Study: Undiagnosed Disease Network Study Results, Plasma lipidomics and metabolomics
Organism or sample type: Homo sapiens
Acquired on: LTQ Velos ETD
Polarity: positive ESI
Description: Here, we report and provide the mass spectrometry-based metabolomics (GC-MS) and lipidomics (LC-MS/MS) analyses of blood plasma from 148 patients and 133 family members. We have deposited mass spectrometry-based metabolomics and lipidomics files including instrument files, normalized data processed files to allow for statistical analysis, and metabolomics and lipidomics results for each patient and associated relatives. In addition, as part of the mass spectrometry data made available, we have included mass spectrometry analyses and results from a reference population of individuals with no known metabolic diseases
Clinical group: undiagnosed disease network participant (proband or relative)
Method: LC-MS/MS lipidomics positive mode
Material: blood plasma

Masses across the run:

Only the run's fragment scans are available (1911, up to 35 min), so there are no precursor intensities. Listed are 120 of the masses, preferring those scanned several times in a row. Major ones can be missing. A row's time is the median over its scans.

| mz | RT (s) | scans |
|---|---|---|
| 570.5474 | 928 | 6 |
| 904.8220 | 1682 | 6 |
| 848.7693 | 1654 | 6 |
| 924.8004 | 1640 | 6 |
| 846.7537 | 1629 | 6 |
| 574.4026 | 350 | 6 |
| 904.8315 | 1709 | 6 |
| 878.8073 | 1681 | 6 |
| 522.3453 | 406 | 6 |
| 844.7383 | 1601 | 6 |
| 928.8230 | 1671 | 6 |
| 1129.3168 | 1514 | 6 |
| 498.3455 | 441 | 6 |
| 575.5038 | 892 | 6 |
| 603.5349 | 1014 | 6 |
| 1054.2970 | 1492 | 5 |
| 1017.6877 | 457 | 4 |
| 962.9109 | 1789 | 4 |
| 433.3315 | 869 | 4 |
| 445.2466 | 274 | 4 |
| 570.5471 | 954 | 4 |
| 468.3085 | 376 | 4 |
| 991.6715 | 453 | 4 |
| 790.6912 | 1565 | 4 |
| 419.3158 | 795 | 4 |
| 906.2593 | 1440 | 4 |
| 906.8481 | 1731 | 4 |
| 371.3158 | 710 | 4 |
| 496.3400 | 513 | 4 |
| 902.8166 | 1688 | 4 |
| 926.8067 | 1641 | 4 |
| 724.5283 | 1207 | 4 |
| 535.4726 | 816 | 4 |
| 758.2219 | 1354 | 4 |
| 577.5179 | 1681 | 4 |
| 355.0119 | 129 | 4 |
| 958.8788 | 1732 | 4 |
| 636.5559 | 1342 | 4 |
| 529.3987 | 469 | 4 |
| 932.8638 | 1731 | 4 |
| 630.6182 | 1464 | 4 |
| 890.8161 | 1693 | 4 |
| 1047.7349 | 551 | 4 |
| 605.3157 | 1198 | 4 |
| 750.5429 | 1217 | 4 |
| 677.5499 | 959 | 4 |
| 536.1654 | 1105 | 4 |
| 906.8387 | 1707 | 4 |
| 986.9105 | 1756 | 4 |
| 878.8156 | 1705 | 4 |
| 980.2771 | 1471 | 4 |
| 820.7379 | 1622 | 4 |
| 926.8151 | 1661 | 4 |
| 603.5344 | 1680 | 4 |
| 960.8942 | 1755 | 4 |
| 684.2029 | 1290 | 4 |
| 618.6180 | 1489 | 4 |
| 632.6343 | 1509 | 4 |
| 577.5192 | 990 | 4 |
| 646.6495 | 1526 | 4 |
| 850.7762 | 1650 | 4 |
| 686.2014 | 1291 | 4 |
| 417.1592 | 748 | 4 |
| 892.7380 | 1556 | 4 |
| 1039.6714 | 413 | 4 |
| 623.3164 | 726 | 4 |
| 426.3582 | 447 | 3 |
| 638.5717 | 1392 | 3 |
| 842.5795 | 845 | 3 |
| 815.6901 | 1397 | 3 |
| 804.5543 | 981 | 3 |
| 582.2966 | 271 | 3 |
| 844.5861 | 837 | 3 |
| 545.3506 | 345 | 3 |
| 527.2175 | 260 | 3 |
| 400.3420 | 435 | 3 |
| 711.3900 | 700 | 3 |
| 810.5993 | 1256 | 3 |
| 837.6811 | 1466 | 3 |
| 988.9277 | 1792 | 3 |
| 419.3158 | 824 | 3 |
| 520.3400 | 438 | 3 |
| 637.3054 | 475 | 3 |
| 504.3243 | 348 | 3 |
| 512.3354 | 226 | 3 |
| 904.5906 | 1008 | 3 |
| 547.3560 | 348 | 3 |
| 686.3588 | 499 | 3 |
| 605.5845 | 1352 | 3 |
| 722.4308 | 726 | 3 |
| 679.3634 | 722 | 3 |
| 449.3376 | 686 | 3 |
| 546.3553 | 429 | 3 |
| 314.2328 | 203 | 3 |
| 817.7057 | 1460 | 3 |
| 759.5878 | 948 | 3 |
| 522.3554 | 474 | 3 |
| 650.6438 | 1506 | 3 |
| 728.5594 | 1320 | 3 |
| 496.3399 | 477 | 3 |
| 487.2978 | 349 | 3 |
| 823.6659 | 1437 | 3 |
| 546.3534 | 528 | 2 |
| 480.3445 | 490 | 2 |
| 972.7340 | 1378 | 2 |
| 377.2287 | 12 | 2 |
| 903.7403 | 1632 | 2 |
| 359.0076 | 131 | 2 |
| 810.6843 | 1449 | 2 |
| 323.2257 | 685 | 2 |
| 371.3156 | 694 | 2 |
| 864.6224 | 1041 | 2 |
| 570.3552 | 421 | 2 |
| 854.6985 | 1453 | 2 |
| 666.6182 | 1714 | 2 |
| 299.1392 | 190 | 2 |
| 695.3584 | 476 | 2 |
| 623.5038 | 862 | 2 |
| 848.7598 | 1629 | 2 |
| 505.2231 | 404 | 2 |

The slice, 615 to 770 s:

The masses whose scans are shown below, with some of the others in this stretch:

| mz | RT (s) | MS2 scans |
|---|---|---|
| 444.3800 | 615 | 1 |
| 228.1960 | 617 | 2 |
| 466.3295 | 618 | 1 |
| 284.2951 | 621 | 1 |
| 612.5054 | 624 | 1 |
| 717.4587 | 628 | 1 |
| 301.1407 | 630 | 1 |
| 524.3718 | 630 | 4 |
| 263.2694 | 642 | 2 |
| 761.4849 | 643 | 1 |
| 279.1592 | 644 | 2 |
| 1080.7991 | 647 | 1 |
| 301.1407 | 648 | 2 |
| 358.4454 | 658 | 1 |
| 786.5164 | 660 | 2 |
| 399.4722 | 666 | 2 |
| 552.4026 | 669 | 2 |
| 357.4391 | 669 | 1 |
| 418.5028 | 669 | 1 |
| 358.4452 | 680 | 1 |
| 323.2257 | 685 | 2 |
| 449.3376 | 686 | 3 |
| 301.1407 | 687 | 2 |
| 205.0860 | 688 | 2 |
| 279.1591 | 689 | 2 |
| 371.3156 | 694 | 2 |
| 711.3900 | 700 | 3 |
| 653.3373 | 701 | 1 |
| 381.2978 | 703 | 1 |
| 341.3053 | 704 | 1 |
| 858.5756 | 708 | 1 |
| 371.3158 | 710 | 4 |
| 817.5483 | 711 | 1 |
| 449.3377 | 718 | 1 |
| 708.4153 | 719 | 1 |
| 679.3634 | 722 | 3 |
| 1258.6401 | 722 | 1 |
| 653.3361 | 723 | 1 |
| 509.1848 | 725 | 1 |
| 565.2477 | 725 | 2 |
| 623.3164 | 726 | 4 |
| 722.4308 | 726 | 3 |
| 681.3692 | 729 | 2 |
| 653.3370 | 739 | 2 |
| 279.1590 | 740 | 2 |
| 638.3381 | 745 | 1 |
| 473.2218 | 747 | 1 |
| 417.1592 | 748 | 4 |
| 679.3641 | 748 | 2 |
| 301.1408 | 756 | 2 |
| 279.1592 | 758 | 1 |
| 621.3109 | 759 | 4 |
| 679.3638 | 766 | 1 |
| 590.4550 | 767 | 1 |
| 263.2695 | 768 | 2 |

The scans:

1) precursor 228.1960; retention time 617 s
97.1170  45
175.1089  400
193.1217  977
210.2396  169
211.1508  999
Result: Tentative composition C13H26NO2+. A better scan would help confirm this. Some main peaks are unassigned, so the spectrum may be mixed.

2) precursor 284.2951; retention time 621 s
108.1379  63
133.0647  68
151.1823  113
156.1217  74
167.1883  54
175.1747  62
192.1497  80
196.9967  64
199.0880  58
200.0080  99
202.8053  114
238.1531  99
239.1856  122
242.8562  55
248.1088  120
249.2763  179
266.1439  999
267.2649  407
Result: Tentative composition C18H38NO+. Some main peaks are unassigned, so the spectrum may be mixed.

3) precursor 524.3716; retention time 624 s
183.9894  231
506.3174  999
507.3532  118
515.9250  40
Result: The ion is C26H55NO7P+. A better scan would help confirm this. Some main peaks are unassigned, so the spectrum may be mixed.

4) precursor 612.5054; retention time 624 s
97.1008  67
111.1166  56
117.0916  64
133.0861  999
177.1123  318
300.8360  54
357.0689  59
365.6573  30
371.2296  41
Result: Ion C32H70NO9+, likely [M+NH4]+ of C32H66O9; structure open. Class: Organooxygen compounds.
Candidates for C32H66O9 [M+NH4]+, with the chance of each: CCCCCCCCCCCCCCCCOCCOCCOCCOCCOCCOCCOCCOCCO (0.50); other (0.50)
Fragment ions: 97.1008: C7H13+; 111.1166: C8H15+; 117.0916: C6H13O2+

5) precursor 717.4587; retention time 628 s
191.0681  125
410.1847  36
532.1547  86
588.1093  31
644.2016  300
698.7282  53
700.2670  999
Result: Tentative composition C42H61N4O6+. A better scan would help confirm this. Some main peaks are unassigned, so the spectrum may be mixed.

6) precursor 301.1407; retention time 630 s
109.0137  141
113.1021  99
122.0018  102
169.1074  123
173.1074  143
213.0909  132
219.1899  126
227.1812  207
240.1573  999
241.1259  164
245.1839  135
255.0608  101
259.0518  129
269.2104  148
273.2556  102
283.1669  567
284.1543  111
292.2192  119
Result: The ion is C16H22NaO4+. This ion alone may not settle the call. Some main peaks are unassigned, so the spectrum may be mixed.

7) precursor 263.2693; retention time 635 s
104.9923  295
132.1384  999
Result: Tentative composition C14H35N2O2+. A better scan would help confirm this.
Fragment ions: 132.1384: C7H18NO+ (loss of C7H17NO)

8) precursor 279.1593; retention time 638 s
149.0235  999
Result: Tentatively Dibutyl phthalate, CCCCOC(=O)c1ccccc1C(=O)OCCCC or a related isomer (C16H22O4, [M+H]+). Class: Benzene and substituted derivatives.
Fragment ions: 149.0235: C8H5O3+ (loss of C8H18O)

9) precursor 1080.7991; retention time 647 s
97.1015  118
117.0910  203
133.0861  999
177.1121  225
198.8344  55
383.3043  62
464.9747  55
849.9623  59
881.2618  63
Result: Ion C54H114NO19+, likely [M+NH4]+ of C54H110O19; structure open. Class: Organooxygen compounds.
Candidates for C54H110O19 [M+NH4]+, with the chance of each: CCCCCCCCCCCCCCCCCCOCCOCCOCCOCCOCCOCCOCCOCCOCCOCCOCCOCCOCCOCCOCCOCCOCCOCCO (0.50); other (0.50)
Fragment ions: 97.1015: C7H13+; 117.0910: C6H13O2+; 133.0861: C6H13O3+; 177.1121: C8H17O4+

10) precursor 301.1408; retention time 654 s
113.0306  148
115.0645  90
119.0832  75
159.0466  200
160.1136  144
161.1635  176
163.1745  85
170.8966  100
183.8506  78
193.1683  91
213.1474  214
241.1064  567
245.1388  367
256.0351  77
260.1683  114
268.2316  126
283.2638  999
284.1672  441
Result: Tentative composition C16H22NaO4+. A better scan would help confirm this. Some main peaks are unassigned, so the spectrum may be mixed.

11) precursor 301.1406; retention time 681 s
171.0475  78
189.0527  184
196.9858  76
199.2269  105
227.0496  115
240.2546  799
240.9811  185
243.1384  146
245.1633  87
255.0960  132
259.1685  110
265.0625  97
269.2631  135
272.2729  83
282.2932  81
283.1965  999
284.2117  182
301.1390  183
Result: The ion is C16H22NaO4+. This ion alone may not settle the call. Some main peaks are unassigned, so the spectrum may be mixed.

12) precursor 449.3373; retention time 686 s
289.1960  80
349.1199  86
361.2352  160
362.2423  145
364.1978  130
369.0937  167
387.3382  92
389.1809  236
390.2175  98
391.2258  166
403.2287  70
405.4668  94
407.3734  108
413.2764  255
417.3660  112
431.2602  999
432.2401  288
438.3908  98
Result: Tentative composition C26H45N2O4+. A better scan would help confirm this. Some main peaks are unassigned, so the spectrum may be mixed.

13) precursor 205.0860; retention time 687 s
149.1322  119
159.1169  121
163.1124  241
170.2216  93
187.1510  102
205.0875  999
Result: Tentative composition C12H13O3+. A better scan would help confirm this.

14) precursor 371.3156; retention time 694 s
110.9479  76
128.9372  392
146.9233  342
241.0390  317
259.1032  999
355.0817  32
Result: The ion is C22H43O4+. A better scan would help confirm this. Some main peaks are unassigned, so the spectrum may be mixed.

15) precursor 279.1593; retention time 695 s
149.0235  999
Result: Tentatively Dibutyl phthalate, CCCCOC(=O)c1ccccc1C(=O)OCCCC or a related isomer (C16H22O4, [M+H]+). Class: Benzene and substituted derivatives.
Fragment ions: 149.0235: C8H5O3+ (loss of C8H18O)

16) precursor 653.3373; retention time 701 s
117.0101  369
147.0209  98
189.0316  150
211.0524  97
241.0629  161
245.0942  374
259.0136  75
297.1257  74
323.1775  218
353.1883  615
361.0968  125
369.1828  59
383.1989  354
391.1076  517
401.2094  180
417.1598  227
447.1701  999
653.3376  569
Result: Tentative composition C34H55O8P2+.
Fragment ions: 147.0209: C5H8O3P+; 189.0316: C7H10O4P+; 211.0524: C10H12O3P+; 241.0629: C11H14O4P+; 245.0942: C11H18O4P+; 259.0136: C6H13O7P2+; 297.1257: C15H22O4P+; 323.1775: C18H28O3P+; 353.1883: C19H30O4P+; 361.0968: C15H23O6P2+; 369.1828: C19H30O5P+; 383.1989: C20H32O5P+; 391.1076: C16H25O7P2+; 417.1598: C19H31O6P2+; 447.1701: C20H33O7P2+; 653.3376: C34H55O8P2+ (precursor)

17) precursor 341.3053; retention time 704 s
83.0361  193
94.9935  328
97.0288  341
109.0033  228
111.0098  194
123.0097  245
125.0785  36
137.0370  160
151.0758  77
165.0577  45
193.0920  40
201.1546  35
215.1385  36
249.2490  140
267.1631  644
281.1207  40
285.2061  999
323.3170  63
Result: Tentative composition C21H41O3+. A better scan would help confirm this. Some main peaks are unassigned, so the spectrum may be mixed.

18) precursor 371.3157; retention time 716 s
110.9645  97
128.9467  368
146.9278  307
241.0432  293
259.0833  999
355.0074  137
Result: The ion is C22H43O4+. A better scan would help confirm this. Some main peaks are unassigned, so the spectrum may be mixed.

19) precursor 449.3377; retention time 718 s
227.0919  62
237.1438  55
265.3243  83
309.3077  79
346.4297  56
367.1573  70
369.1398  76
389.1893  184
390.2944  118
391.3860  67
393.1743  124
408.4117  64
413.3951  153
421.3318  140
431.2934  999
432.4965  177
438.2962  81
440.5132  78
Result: Tentative composition C26H45N2O4+. A better scan would help confirm this. Some main peaks are unassigned, so the spectrum may be mixed.

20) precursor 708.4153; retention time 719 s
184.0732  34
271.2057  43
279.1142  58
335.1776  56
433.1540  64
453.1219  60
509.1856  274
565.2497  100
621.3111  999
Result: Tentative formulas, best first: C38H64NO7P2+, score 0.34. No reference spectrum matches.

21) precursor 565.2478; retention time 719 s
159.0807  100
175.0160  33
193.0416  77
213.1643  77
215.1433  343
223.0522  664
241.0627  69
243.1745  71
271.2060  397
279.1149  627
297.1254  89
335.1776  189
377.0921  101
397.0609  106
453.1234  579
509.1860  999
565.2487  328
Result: Tentative composition C29H43O7P2+.
Fragment ions: 159.0807: C11H11O+; 213.1643: C16H21+; 215.1433: C15H19O+; 223.0522: C11H12O3P+; 241.0627: C11H14O4P+; 243.1745: C17H23O+; 271.2060: C19H27O+; 279.1149: C15H20O3P+; 297.1254: C15H22O4P+; 335.1776: C19H28O3P+; 377.0921: C15H23O7P2+ (loss of C14H20); 397.0609: C17H19O7P2+ (loss of C12H24); 453.1234: C21H27O7P2+ (loss of C8H16); 509.1860: C25H35O7P2+ (loss of C4H8); 565.2487: C29H43O7P2+ (precursor)

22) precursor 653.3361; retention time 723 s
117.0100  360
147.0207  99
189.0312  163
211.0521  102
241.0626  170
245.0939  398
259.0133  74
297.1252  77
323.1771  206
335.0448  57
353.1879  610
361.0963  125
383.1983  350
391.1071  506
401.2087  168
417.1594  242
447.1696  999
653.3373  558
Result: Tentative composition C34H55O8P2+.
Fragment ions: 147.0207: C5H8O3P+; 189.0312: C7H10O4P+; 211.0521: C10H12O3P+; 241.0626: C11H14O4P+; 245.0939: C11H18O4P+; 259.0133: C6H13O7P2+; 297.1252: C15H22O4P+; 323.1771: C18H28O3P+; 335.0448: C12H17O7P2+; 353.1879: C19H30O4P+; 361.0963: C15H23O6P2+; 383.1983: C20H32O5P+; 391.1071: C16H25O7P2+; 417.1594: C19H31O6P2+; 447.1696: C20H33O7P2+; 653.3373: C34H55O8P2+ (precursor)

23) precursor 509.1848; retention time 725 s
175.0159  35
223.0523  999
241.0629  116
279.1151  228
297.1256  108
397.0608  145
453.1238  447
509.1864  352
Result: Reads as metal adduct ion.

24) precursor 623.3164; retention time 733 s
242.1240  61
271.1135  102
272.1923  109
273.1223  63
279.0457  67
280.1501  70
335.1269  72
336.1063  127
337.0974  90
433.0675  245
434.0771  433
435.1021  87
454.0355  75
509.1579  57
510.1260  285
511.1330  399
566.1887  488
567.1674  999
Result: Tentative composition C33H51O7P2+. What was isolated is the M+2 isotope of that ion.

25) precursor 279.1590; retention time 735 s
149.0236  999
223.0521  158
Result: Ion C16H23O4+, likely [M+H]+ of C16H22O4; structure open. Class: Benzene and substituted derivatives. A better scan would help confirm this.
Candidates for C16H22O4 [M+H]+, with the chance of each: Dibutyl phthalate, CCCCOC(=O)c1ccccc1C(=O)OCCCC (0.42); Diisobutyl phthalate, CC(C)COC(=O)c1ccccc1C(=O)OCC(C)C (0.07); Octyl hydrogen phthalate, CCCCCCCCOC(=O)c1ccccc1C(=O)O (0.05); other (0.46)
Fragment ions: 149.0236: C8H5O3+ (loss of C8H18O)

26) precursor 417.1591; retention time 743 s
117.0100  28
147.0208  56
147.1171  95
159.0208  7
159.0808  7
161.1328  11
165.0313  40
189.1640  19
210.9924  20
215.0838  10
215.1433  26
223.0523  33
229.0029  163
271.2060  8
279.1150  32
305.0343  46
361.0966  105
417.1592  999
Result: Ion C19H31O6P2+, likely [M+H]+ of C19H30O6P2; structure open.
Candidates for C19H30O6P2 [M+H]+, with the chance of each: CC(C)(C)c1ccc(OP2OCC3(COP(O)OC3)CO2)c(C(C)(C)C)c1 (0.51); other (0.49)
Fragment ions: 147.0208: C5H8O3P+; 147.1171: C11H15+; 159.0208: C6H8O3P+; 159.0808: C11H11O+; 161.1328: C12H17+; 189.1640: C14H21+; 210.9924: C5H9O5P2+; 215.0838: C10H16O3P+; 215.1433: C15H19O+; 223.0523: C11H12O3P+ (loss of C8H19O3P); 229.0029: C5H11O6P2+ (loss of C14H20); 279.1150: C15H20O3P+ (loss of C4H11O3P); 305.0343: C11H15O6P2+ (loss of C8H16); 361.0966: C15H23O6P2+ (loss of C4H8); 417.1592: C19H31O6P2+ (precursor)

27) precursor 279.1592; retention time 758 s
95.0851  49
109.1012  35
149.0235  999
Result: Tentatively Dibutyl phthalate, CCCCOC(=O)c1ccccc1C(=O)OCCCC or a related isomer (C16H22O4, [M+H]+). Class: Benzene and substituted derivatives.
Fragment ions: 95.0851: C7H11+ (loss of C9H12O4); 149.0235: C8H5O3+ (loss of C8H18O)

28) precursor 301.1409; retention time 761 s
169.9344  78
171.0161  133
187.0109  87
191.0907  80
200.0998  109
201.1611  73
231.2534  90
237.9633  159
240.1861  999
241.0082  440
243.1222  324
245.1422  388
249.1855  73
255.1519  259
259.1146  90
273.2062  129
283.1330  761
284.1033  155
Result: The ion is C16H22NaO4+. This ion alone may not settle the call. Some main peaks are unassigned, so the spectrum may be mixed.

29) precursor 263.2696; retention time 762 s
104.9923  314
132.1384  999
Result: Tentative composition C14H35N2O2+. A better scan would help confirm this.
Fragment ions: 132.1384: C7H18NO+ (loss of C7H17NO)

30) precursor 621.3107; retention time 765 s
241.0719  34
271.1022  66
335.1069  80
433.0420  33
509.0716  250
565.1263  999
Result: The ion is C33H51O7P2+. A better scan would help confirm this. Some main peaks are unassigned, so the spectrum may be mixed.

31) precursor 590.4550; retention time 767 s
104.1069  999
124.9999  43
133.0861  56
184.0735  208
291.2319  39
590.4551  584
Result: A weak lead: LPC O-24:2, C32H64NO6P, [M+H]+.
Fragment ions: 104.1069: C5H14NO+; 124.9999: C2H6O4P+; 184.0735: C5H15NO4P+; 590.4551: C32H65NO6P+ (precursor)

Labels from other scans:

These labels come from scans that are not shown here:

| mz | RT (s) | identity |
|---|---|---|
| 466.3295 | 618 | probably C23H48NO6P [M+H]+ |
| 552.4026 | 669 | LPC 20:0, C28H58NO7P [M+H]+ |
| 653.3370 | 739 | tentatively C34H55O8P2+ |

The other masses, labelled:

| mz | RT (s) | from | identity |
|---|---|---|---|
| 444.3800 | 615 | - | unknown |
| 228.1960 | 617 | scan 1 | tentatively C13H26NO2+ (the spectrum may be mixed) |
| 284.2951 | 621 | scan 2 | tentatively C18H38NO+ (the spectrum may be mixed) |
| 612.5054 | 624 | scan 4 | probably C32H66O9 [M+NH4]+ |
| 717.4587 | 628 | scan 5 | tentatively C42H61N4O6+ (the spectrum may be mixed) |
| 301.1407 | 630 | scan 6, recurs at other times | probably C16H22NaO4+ (the spectrum may be mixed) (perhaps background, or a peak's tail) |
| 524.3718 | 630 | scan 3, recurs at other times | probably C26H55NO7P+ (the spectrum may be mixed) (perhaps background, or a peak's tail) |
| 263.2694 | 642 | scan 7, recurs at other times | tentatively C14H35N2O2+ (perhaps background, or a peak's tail) |
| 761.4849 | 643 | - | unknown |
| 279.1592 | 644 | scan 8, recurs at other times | tentatively Dibutyl phthalate or an isomer, C16H22O4 [M+H]+, usually a lab contaminant (perhaps background, or a peak's tail) |
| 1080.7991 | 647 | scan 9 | probably C54H110O19 [M+NH4]+ |
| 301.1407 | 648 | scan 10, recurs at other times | tentatively C16H22NaO4+ (the spectrum may be mixed) (perhaps background, or a peak's tail) |
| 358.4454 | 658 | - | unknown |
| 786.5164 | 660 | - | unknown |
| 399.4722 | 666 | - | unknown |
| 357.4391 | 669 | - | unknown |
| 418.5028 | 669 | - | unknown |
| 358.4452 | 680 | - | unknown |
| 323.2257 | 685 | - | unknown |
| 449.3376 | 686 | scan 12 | tentatively C26H45N2O4+ (the spectrum may be mixed) |
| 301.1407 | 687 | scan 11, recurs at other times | probably C16H22NaO4+ (the spectrum may be mixed) (perhaps background, or a peak's tail) |
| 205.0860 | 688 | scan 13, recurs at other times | tentatively C12H13O3+ (perhaps background, or a peak's tail) |
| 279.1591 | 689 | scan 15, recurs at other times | tentatively Dibutyl phthalate or an isomer, C16H22O4 [M+H]+, usually a lab contaminant (perhaps background, or a peak's tail) |
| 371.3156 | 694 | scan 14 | probably C22H43O4+ (the spectrum may be mixed) |
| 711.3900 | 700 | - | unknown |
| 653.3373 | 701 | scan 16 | tentatively C34H55O8P2+ |
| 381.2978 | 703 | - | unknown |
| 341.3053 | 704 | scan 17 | tentatively C21H41O3+ (the spectrum may be mixed) |
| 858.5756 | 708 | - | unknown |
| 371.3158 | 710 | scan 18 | probably C22H43O4+ (the spectrum may be mixed) |
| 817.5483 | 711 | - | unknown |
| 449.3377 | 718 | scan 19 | tentatively C26H45N2O4+ (the spectrum may be mixed) |
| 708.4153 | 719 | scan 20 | unknown |
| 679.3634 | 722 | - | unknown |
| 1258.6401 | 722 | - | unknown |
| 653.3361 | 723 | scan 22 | tentatively C34H55O8P2+ |
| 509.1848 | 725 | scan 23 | probably a metal adduct ion |
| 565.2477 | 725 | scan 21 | tentatively C29H43O7P2+ |
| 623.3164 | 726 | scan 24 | perhaps an isotope peak of C33H51O7P2+ |
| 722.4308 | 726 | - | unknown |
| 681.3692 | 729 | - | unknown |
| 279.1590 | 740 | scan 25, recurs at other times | probably C16H22O4 [M+H]+ (perhaps background, or a peak's tail) |
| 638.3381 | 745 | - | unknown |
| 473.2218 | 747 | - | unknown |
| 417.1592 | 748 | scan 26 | probably C19H30O6P2 [M+H]+ |
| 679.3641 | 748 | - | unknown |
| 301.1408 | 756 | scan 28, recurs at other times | probably C16H22NaO4+ (the spectrum may be mixed) (perhaps background, or a peak's tail) |
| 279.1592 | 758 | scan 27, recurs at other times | tentatively Dibutyl phthalate or an isomer, C16H22O4 [M+H]+, usually a lab contaminant (perhaps background, or a peak's tail) |
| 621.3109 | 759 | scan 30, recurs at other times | probably C33H51O7P2+ (the spectrum may be mixed) (perhaps background, or a peak's tail) |
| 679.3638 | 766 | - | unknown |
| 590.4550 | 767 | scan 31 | tentatively LPC O-24:2, C32H64NO6P [M+H]+ |
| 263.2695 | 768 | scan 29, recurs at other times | tentatively C14H35N2O2+ (perhaps background, or a peak's tail) |